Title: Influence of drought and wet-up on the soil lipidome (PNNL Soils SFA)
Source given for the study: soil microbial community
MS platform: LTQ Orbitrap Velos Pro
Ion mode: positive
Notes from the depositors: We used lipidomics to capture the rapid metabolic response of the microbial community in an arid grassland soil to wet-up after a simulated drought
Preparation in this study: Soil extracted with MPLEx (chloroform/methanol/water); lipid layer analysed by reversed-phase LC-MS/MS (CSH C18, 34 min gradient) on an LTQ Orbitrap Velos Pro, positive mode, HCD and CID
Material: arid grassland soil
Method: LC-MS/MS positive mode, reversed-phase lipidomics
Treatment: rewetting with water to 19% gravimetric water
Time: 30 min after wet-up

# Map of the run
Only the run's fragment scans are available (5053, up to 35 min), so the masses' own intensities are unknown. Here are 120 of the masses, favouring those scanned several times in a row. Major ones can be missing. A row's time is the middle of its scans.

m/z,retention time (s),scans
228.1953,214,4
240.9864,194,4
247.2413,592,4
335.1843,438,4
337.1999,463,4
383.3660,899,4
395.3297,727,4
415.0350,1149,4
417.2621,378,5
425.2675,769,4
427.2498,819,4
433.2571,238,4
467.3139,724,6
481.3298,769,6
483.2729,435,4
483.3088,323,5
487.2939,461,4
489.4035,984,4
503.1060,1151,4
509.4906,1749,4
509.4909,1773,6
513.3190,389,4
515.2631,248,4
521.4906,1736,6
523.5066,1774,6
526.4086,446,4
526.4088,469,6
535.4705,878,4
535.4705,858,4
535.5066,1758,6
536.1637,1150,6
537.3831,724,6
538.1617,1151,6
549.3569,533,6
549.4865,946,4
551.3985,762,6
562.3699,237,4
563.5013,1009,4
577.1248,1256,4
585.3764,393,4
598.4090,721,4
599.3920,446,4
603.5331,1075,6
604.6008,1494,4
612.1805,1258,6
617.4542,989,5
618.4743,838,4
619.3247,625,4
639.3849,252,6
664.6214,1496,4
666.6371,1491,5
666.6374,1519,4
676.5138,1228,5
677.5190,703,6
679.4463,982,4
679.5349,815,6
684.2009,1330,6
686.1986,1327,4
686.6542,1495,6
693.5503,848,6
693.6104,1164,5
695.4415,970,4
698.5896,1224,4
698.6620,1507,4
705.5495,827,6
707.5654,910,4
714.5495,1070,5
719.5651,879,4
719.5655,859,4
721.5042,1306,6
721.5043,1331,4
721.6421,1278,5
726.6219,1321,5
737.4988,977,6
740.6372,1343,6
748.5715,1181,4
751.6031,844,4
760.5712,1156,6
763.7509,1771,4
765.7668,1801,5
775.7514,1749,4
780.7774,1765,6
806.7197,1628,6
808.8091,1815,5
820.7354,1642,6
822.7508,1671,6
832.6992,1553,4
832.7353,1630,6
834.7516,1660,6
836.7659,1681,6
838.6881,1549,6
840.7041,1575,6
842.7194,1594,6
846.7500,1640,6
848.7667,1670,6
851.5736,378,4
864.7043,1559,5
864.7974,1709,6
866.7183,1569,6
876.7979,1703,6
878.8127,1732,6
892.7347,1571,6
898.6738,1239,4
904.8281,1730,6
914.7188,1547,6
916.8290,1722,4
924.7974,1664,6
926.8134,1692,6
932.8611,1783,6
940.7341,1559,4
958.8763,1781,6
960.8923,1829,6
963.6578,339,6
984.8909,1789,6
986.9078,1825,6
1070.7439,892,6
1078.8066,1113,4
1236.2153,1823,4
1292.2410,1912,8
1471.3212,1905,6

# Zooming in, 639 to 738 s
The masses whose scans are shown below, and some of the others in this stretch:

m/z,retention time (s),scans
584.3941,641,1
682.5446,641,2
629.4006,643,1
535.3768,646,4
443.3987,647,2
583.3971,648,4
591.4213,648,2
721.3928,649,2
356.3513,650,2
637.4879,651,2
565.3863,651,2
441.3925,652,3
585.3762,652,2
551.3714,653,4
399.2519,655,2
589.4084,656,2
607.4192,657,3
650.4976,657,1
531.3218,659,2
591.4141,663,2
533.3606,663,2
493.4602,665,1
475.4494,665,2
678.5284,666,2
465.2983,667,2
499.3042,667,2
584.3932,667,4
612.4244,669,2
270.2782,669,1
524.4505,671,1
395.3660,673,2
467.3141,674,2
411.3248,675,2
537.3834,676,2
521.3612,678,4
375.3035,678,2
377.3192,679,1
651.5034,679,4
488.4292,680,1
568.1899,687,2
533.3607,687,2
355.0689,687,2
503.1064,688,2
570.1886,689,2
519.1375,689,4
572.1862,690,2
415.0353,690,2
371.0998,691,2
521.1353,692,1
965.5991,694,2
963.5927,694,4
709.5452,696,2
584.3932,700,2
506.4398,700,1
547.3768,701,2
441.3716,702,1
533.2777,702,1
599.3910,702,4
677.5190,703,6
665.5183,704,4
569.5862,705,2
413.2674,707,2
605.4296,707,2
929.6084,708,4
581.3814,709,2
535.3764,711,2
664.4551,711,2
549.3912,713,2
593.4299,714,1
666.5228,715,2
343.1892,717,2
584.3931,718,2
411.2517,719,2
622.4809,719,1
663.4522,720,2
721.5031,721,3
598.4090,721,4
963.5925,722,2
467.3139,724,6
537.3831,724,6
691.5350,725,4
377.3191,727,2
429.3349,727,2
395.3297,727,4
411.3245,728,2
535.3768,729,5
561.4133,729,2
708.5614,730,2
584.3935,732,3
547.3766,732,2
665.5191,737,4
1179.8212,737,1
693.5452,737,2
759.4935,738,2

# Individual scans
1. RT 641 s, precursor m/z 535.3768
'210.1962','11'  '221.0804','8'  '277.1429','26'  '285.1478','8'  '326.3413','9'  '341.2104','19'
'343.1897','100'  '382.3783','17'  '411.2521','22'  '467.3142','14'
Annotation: Tentative composition C35H51O4+. Likely class: Prenol lipids.
Peak formulas, by exact mass: 221.0804 C12H13O4+; 277.1429 C16H21O4+; 285.1478 C18H21O3+; 341.2104 C22H29O3+; 343.1897 C21H27O4+; 411.2521 C26H35O4+; 467.3142 C30H43O4+ loss of C5H8

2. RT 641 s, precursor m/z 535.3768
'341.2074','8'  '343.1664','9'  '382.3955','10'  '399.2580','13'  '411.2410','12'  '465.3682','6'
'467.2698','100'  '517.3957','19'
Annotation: Tentative composition C35H51O4+. This scan alone may not settle the call. Some main peaks are unassigned, so the spectrum may be mixed.

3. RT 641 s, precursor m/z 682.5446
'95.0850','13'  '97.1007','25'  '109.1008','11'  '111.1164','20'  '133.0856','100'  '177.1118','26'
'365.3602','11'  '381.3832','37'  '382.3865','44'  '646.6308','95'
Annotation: Likely inorganic or metal-containing ion. This scan alone may not settle the call.

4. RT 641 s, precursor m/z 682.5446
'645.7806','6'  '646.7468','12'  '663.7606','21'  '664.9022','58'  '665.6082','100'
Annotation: Likely inorganic or metal-containing ion.

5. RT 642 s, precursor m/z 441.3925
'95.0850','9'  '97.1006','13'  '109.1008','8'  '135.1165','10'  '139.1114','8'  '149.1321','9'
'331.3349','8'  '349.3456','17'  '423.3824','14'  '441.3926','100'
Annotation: A weak lead: MG 24:1, C27H52O4, [M+H]+.
Peak formulas, by exact mass: 95.0850 C7H11+; 97.1006 C7H13+; 109.1008 C8H13+; 135.1165 C10H15+; 139.1114 C9H15O+; 149.1321 C11H17+; 331.3349 C24H43+; 349.3456 C24H45O+ loss of C3H8O3; 423.3824 C27H51O3+ loss of H2O; 441.3926 C27H53O4+ (precursor)

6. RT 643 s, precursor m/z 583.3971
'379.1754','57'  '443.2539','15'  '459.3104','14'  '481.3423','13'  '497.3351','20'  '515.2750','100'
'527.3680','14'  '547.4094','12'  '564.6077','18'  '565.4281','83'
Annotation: The ion is C36H55O6+. This scan alone may not settle the call. Some main peaks are unassigned, so the spectrum may be mixed.

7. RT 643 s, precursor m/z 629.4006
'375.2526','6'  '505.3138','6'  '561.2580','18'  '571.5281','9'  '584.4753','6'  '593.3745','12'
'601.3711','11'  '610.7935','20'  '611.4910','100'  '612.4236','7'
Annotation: Tentative composition C35H58NaO8+. This ion alone may not settle the call.

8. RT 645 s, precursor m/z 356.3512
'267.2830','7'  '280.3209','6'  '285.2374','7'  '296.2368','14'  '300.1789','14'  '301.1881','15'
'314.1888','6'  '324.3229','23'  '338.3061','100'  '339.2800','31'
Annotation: Tentative composition C22H46NO2+.

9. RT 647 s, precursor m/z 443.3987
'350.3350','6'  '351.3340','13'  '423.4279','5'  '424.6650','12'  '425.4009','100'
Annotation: Tentative composition C27H53O4+. The selected precursor is its M+2 isotope peak.

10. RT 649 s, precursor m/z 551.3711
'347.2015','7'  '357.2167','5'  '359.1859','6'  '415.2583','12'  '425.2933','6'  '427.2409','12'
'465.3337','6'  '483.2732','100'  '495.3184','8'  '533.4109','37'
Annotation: Tentative composition C35H51O5+. This scan alone may not settle the call. Some main peaks are unassigned, so the spectrum may be mixed.

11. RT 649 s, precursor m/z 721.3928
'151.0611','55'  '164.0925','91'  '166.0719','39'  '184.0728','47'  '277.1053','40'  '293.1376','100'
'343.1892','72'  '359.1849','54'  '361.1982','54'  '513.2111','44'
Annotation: The ion at 361.1982 would be the monomer if this is a proton-bound dimer. Small ions: 166.0719 C6H8N5O+, 164.0925 C7H10N5+, 151.0611 C6H7N4O+.

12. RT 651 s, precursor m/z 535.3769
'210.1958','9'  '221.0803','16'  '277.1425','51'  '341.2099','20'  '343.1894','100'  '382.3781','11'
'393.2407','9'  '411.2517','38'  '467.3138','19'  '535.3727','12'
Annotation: Tentative composition C35H51O4+. Likely class: Prenol lipids.
Peak formulas, by exact mass: 221.0803 C12H13O4+; 277.1425 C16H21O4+; 341.2099 C22H29O3+; 343.1894 C21H27O4+; 393.2407 C26H33O3+; 411.2517 C26H35O4+; 467.3138 C30H43O4+ loss of C5H8; 535.3727 C35H51O4+ (precursor)

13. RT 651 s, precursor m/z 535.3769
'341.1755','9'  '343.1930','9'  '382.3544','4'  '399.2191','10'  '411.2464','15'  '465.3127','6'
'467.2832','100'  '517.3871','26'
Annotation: Tentative composition C35H51O4+. This scan alone may not settle the call. Some main peaks are unassigned, so the spectrum may be mixed.

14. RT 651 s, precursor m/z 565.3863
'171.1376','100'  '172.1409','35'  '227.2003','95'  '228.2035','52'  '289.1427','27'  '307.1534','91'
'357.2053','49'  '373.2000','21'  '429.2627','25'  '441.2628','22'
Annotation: Tentative composition C36H53O5+.
Peak formulas, by exact mass: 171.1376 C10H19O2+; 227.2003 C14H27O2+; 289.1427 C17H21O4+; 307.1534 C17H23O5+; 357.2053 C22H29O4+; 373.2000 C22H29O5+; 429.2627 C26H37O5+; 441.2628 C27H37O5+

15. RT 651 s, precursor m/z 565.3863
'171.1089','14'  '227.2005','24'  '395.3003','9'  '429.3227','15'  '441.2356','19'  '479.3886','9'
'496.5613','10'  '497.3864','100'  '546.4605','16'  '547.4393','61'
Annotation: Tentative composition C36H53O5+. This scan alone may not settle the call. Some main peaks are unassigned, so the spectrum may be mixed.

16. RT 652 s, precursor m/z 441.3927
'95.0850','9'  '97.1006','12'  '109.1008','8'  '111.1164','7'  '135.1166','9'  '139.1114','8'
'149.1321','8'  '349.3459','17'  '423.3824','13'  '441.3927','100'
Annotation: A weak lead: MG 24:1, C27H52O4, [M+H]+.
Peak formulas, by exact mass: 95.0850 C7H11+; 97.1006 C7H13+; 109.1008 C8H13+; 111.1164 C8H15+; 135.1166 C10H15+; 139.1114 C9H15O+; 149.1321 C11H17+; 349.3459 C24H45O+ loss of C3H8O3; 423.3824 C27H51O3+ loss of H2O; 441.3927 C27H53O4+ (precursor)

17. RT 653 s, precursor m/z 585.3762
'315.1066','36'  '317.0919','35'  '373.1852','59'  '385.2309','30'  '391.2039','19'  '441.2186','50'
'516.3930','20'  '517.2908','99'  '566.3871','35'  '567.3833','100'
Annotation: Tentative composition C35H53O7+. This scan alone may not settle the call. Some main peaks are unassigned, so the spectrum may be mixed.

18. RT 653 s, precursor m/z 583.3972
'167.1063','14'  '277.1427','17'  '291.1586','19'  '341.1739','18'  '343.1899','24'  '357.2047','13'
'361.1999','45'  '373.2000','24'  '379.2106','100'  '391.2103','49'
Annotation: Likely formula C36H54O6 ([M+H]+, ion C36H55O6+).
Peak formulas, by exact mass: 167.1063 C10H15O2+; 277.1427 C16H21O4+; 291.1586 C17H23O4+; 341.1739 C21H25O4+; 343.1899 C21H27O4+; 357.2047 C22H29O4+; 361.1999 C21H29O5+; 373.2000 C22H29O5+; 379.2106 C21H31O6+; 391.2103 C22H31O6+

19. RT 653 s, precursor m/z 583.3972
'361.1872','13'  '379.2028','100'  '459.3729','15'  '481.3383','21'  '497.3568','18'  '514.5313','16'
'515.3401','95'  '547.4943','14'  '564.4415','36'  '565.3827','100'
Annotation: The ion is C36H55O6+. This scan alone may not settle the call.

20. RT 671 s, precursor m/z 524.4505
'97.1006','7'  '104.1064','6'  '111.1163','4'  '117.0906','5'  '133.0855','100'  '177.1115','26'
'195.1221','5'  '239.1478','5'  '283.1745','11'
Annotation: Likely formula C28H58O7 ([M+NH4]+, ion C28H62NO7+). Likely class: Organooxygen compounds.
Chance of each structure for C28H58O7 [M+NH4]+: CCCCCCCCCCCCCCCCOCCOCCOCCOCCOCCOCCO: 47%; none of these: 53%
Peak formulas, by exact mass: 97.1006 C7H13+; 111.1163 C8H15+; 117.0906 C6H13O2+; 195.1221 C8H19O5+; 239.1478 C10H23O6+; 283.1745 C12H27O7+

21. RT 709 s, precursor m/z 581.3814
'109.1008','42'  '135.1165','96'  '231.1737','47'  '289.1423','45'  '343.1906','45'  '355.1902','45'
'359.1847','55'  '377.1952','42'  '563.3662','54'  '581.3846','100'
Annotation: Tentative composition C36H53O6+.
Peak formulas, by exact mass: 109.1008 C8H13+; 135.1165 C10H15+; 231.1737 C16H23O+; 289.1423 C17H21O4+; 355.1902 C22H27O4+; 359.1847 C21H27O5+; 377.1952 C21H29O6+; 581.3846 C36H53O6+ (precursor)

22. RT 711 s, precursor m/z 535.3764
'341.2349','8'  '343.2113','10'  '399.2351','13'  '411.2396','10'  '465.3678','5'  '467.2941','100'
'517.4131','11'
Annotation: Tentative composition C35H51O4+. This scan alone may not settle the call. Some main peaks are unassigned, so the spectrum may be mixed.

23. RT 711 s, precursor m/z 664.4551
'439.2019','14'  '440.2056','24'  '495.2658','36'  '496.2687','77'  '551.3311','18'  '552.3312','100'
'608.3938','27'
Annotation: Tentative composition C42H64O4P+. The selected precursor is its M+1 isotope peak.

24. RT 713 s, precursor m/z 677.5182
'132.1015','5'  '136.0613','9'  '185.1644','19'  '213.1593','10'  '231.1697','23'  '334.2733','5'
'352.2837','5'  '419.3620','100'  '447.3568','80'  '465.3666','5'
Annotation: Small ions: 136.0613 C5H6N5+, 132.1015 C6H14NO2+.

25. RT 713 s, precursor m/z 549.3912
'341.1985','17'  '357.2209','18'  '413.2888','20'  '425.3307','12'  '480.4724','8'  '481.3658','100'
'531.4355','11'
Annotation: Tentative composition C36H53O4+. Likely class: Prenol lipids. This scan alone may not settle the call.
Peak formulas, by exact mass: 481.3658 C32H49O3+ loss of C4H4O

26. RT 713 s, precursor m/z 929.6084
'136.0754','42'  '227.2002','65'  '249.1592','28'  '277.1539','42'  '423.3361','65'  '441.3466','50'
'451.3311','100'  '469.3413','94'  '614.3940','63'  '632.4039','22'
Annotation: Small ions: 136.0754 C8H10NO+.

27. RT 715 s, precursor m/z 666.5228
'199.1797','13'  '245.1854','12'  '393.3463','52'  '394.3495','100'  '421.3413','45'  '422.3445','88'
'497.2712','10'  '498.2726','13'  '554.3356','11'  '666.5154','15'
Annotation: Tentative composition C37H69N4O6+. The selected precursor is its M+1 isotope peak.

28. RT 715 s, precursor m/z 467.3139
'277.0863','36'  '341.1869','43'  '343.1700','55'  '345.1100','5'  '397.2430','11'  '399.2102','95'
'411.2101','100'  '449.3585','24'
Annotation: Tentative composition C30H43O4+. This scan alone may not settle the call. Some main peaks are unassigned, so the spectrum may be mixed.

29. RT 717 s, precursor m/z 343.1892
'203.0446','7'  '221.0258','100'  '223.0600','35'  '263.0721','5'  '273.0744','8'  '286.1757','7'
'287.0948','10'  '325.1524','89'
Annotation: The ion is C21H27O4+. This scan alone may not settle the call. Some main peaks are unassigned, so the spectrum may be mixed.

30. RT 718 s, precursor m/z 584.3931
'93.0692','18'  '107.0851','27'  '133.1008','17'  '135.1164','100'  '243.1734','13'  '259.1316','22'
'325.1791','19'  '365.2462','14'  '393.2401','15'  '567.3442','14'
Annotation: Ranked ion formulas (unconfirmed): C35H54NO6+ 0.52. If C35H54NO6+: peaks explained: 393.2401 C26H33O3+, 365.2462 C25H33O2+, 325.1791 C21H25O3+, 259.1316 C16H19O3+, 243.1734 C17H23O+, 135.1164 C10H15+, 133.1008 C10H13+, 107.0851 C8H11+, 93.0692 C7H9+.

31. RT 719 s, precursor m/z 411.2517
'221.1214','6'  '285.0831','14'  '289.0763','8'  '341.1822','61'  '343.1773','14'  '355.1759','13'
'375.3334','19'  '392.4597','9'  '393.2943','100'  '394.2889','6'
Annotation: The ion is C26H35O4+. This scan alone may not settle the call. Some main peaks are unassigned, so the spectrum may be mixed.

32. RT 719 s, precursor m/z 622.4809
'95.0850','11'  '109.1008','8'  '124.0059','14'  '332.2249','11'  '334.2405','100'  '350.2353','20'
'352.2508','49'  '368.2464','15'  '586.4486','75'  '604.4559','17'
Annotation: Small ions: 109.1008 C8H13+, 95.0850 C7H11+.

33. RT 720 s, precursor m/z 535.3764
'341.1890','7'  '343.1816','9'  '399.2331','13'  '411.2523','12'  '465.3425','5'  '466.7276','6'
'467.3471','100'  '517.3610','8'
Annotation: Tentative composition C35H51O4+. This scan alone may not settle the call. Some main peaks are unassigned, so the spectrum may be mixed.

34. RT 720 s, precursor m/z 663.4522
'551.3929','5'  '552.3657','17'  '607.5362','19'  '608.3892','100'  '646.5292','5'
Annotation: The ion is C42H64O4P+. This scan alone may not settle the call. Some main peaks are unassigned, so the spectrum may be mixed.

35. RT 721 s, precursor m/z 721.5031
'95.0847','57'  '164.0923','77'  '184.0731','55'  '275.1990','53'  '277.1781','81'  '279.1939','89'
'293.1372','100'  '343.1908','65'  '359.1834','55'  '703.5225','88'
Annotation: Small ions: 164.0923 C7H10N5+, 95.0847 C7H11+.

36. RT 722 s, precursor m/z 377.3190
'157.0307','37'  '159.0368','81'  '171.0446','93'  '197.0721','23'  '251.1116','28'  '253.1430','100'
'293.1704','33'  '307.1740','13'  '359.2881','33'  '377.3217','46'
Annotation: Tentative composition C28H41+. This scan alone may not settle the call. Some main peaks are unassigned, so the spectrum may be mixed.

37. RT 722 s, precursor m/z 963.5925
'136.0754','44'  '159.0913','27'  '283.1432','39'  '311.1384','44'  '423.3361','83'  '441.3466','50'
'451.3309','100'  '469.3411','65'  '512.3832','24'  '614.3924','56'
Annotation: Small ions: 159.0913 C10H11N2+, 136.0754 C8H10NO+.

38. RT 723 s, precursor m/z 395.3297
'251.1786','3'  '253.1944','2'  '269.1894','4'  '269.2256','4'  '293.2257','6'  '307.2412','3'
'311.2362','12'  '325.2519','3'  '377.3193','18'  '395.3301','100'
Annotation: The ion is C28H43O+. Likely class: Steroids and steroid derivatives.
Peak formulas, by exact mass: 251.1786 C19H23+; 253.1944 C19H25+; 269.1894 C19H25O+; 269.2256 C20H29+; 293.2257 C22H29+; 307.2412 C23H31+ loss of C5H12O; 311.2362 C22H31O+ loss of C6H12; 325.2519 C23H33O+ loss of C5H10; 377.3193 C28H41+ loss of H2O; 395.3301 C28H43O+ (precursor)

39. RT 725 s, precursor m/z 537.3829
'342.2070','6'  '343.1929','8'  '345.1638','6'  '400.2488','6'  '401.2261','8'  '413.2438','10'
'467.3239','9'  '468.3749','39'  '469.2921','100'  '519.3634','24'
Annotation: Tentative composition C35H51O4+. The selected precursor is its M+2 isotope peak.

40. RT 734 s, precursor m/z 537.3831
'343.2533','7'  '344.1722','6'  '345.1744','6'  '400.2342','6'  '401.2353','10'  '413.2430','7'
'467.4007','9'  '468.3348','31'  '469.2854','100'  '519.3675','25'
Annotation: Tentative composition C35H51O4+. The selected precursor is its M+2 isotope peak.

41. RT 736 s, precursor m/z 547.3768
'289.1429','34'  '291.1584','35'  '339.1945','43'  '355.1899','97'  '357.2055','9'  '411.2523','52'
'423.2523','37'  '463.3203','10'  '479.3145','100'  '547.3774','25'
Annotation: Tentative composition C36H51O4+. This ion alone may not settle the call.
Peak formulas, by exact mass: 289.1429 C17H21O4+; 291.1584 C17H23O4+; 339.1945 C22H27O3+; 355.1899 C22H27O4+; 357.2055 C22H29O4+; 411.2523 C26H35O4+; 423.2523 C27H35O4+; 463.3203 C31H43O3+ loss of C5H8O; 479.3145 C31H43O4+ loss of C5H8; 547.3774 C36H51O4+ (precursor)

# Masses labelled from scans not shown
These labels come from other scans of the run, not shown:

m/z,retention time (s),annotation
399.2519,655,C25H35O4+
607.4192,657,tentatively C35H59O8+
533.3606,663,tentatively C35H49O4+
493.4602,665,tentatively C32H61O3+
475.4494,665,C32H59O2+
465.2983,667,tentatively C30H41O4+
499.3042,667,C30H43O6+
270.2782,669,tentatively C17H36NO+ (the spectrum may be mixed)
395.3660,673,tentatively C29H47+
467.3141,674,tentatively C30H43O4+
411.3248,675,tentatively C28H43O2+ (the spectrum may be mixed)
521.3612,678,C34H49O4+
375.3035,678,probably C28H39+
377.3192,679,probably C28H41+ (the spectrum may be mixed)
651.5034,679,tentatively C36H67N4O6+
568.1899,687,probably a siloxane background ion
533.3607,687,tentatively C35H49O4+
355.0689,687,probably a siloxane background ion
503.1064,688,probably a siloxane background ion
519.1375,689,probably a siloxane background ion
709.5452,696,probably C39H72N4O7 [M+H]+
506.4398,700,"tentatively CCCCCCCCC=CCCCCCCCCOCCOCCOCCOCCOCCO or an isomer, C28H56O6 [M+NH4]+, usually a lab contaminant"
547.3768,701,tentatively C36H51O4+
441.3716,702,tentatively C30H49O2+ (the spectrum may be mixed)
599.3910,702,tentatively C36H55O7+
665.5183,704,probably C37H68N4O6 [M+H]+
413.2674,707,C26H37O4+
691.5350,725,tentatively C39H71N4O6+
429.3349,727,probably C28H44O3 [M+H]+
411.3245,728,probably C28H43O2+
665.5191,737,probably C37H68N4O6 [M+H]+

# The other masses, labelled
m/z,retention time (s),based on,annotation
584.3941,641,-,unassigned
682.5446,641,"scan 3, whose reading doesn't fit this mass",unassigned
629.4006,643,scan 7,tentatively C35H58NaO8+
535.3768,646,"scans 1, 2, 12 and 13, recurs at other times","tentatively C35H51O4+ (perhaps background, or a peak's tail)"
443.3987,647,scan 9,perhaps an isotope peak of C27H53O4+
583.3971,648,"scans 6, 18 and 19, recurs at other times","probably C36H54O6 [M+H]+ (perhaps background, or a peak's tail)"
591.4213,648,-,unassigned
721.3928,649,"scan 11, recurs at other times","unassigned (perhaps background, or a peak's tail)"
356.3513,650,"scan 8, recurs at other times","tentatively C22H46NO2+ (perhaps background, or a peak's tail)"
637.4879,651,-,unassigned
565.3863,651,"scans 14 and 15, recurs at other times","tentatively C36H53O5+ (perhaps background, or a peak's tail)"
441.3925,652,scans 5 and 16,"tentatively MG 24:1, C27H52O4 [M+H]+"
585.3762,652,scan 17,tentatively C35H53O7+ (the spectrum may be mixed)
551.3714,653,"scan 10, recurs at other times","tentatively C35H51O5+ (the spectrum may be mixed) (perhaps background, or a peak's tail)"
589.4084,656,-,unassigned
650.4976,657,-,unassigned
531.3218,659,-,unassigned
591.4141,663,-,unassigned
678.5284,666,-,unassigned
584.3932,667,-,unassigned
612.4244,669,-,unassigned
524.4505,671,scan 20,probably C28H58O7 [M+NH4]+
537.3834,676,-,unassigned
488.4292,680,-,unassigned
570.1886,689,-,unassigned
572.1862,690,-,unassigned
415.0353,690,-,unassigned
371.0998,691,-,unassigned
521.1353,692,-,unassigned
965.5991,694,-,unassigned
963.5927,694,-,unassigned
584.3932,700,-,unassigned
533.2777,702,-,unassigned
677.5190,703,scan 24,unassigned
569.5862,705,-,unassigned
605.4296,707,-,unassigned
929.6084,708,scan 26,unassigned
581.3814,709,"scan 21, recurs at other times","tentatively C36H53O6+ (perhaps background, or a peak's tail)"
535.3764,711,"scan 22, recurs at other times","tentatively C35H51O4+ (the spectrum may be mixed) (perhaps background, or a peak's tail)"
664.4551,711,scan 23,perhaps an isotope peak of C42H64O4P+
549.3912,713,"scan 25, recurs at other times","tentatively C36H53O4+ (perhaps background, or a peak's tail)"
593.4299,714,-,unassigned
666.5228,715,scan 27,perhaps an isotope peak of C37H69N4O6+
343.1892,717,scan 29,probably C21H27O4+ (the spectrum may be mixed)
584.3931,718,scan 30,unassigned
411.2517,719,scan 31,probably C26H35O4+ (the spectrum may be mixed)
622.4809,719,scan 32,unassigned
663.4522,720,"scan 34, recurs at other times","probably C42H64O4P+ (the spectrum may be mixed) (perhaps background, or a peak's tail)"
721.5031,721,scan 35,unassigned
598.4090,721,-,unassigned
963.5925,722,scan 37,unassigned
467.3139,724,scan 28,tentatively C30H43O4+ (the spectrum may be mixed)
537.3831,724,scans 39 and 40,perhaps an isotope peak of C35H51O4+
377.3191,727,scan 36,tentatively C28H41+ (the spectrum may be mixed)
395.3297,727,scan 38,C28H43O+
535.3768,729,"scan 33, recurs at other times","tentatively C35H51O4+ (the spectrum may be mixed) (perhaps background, or a peak's tail)"
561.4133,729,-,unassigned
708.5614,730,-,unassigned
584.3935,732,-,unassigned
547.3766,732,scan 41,tentatively C36H51O4+
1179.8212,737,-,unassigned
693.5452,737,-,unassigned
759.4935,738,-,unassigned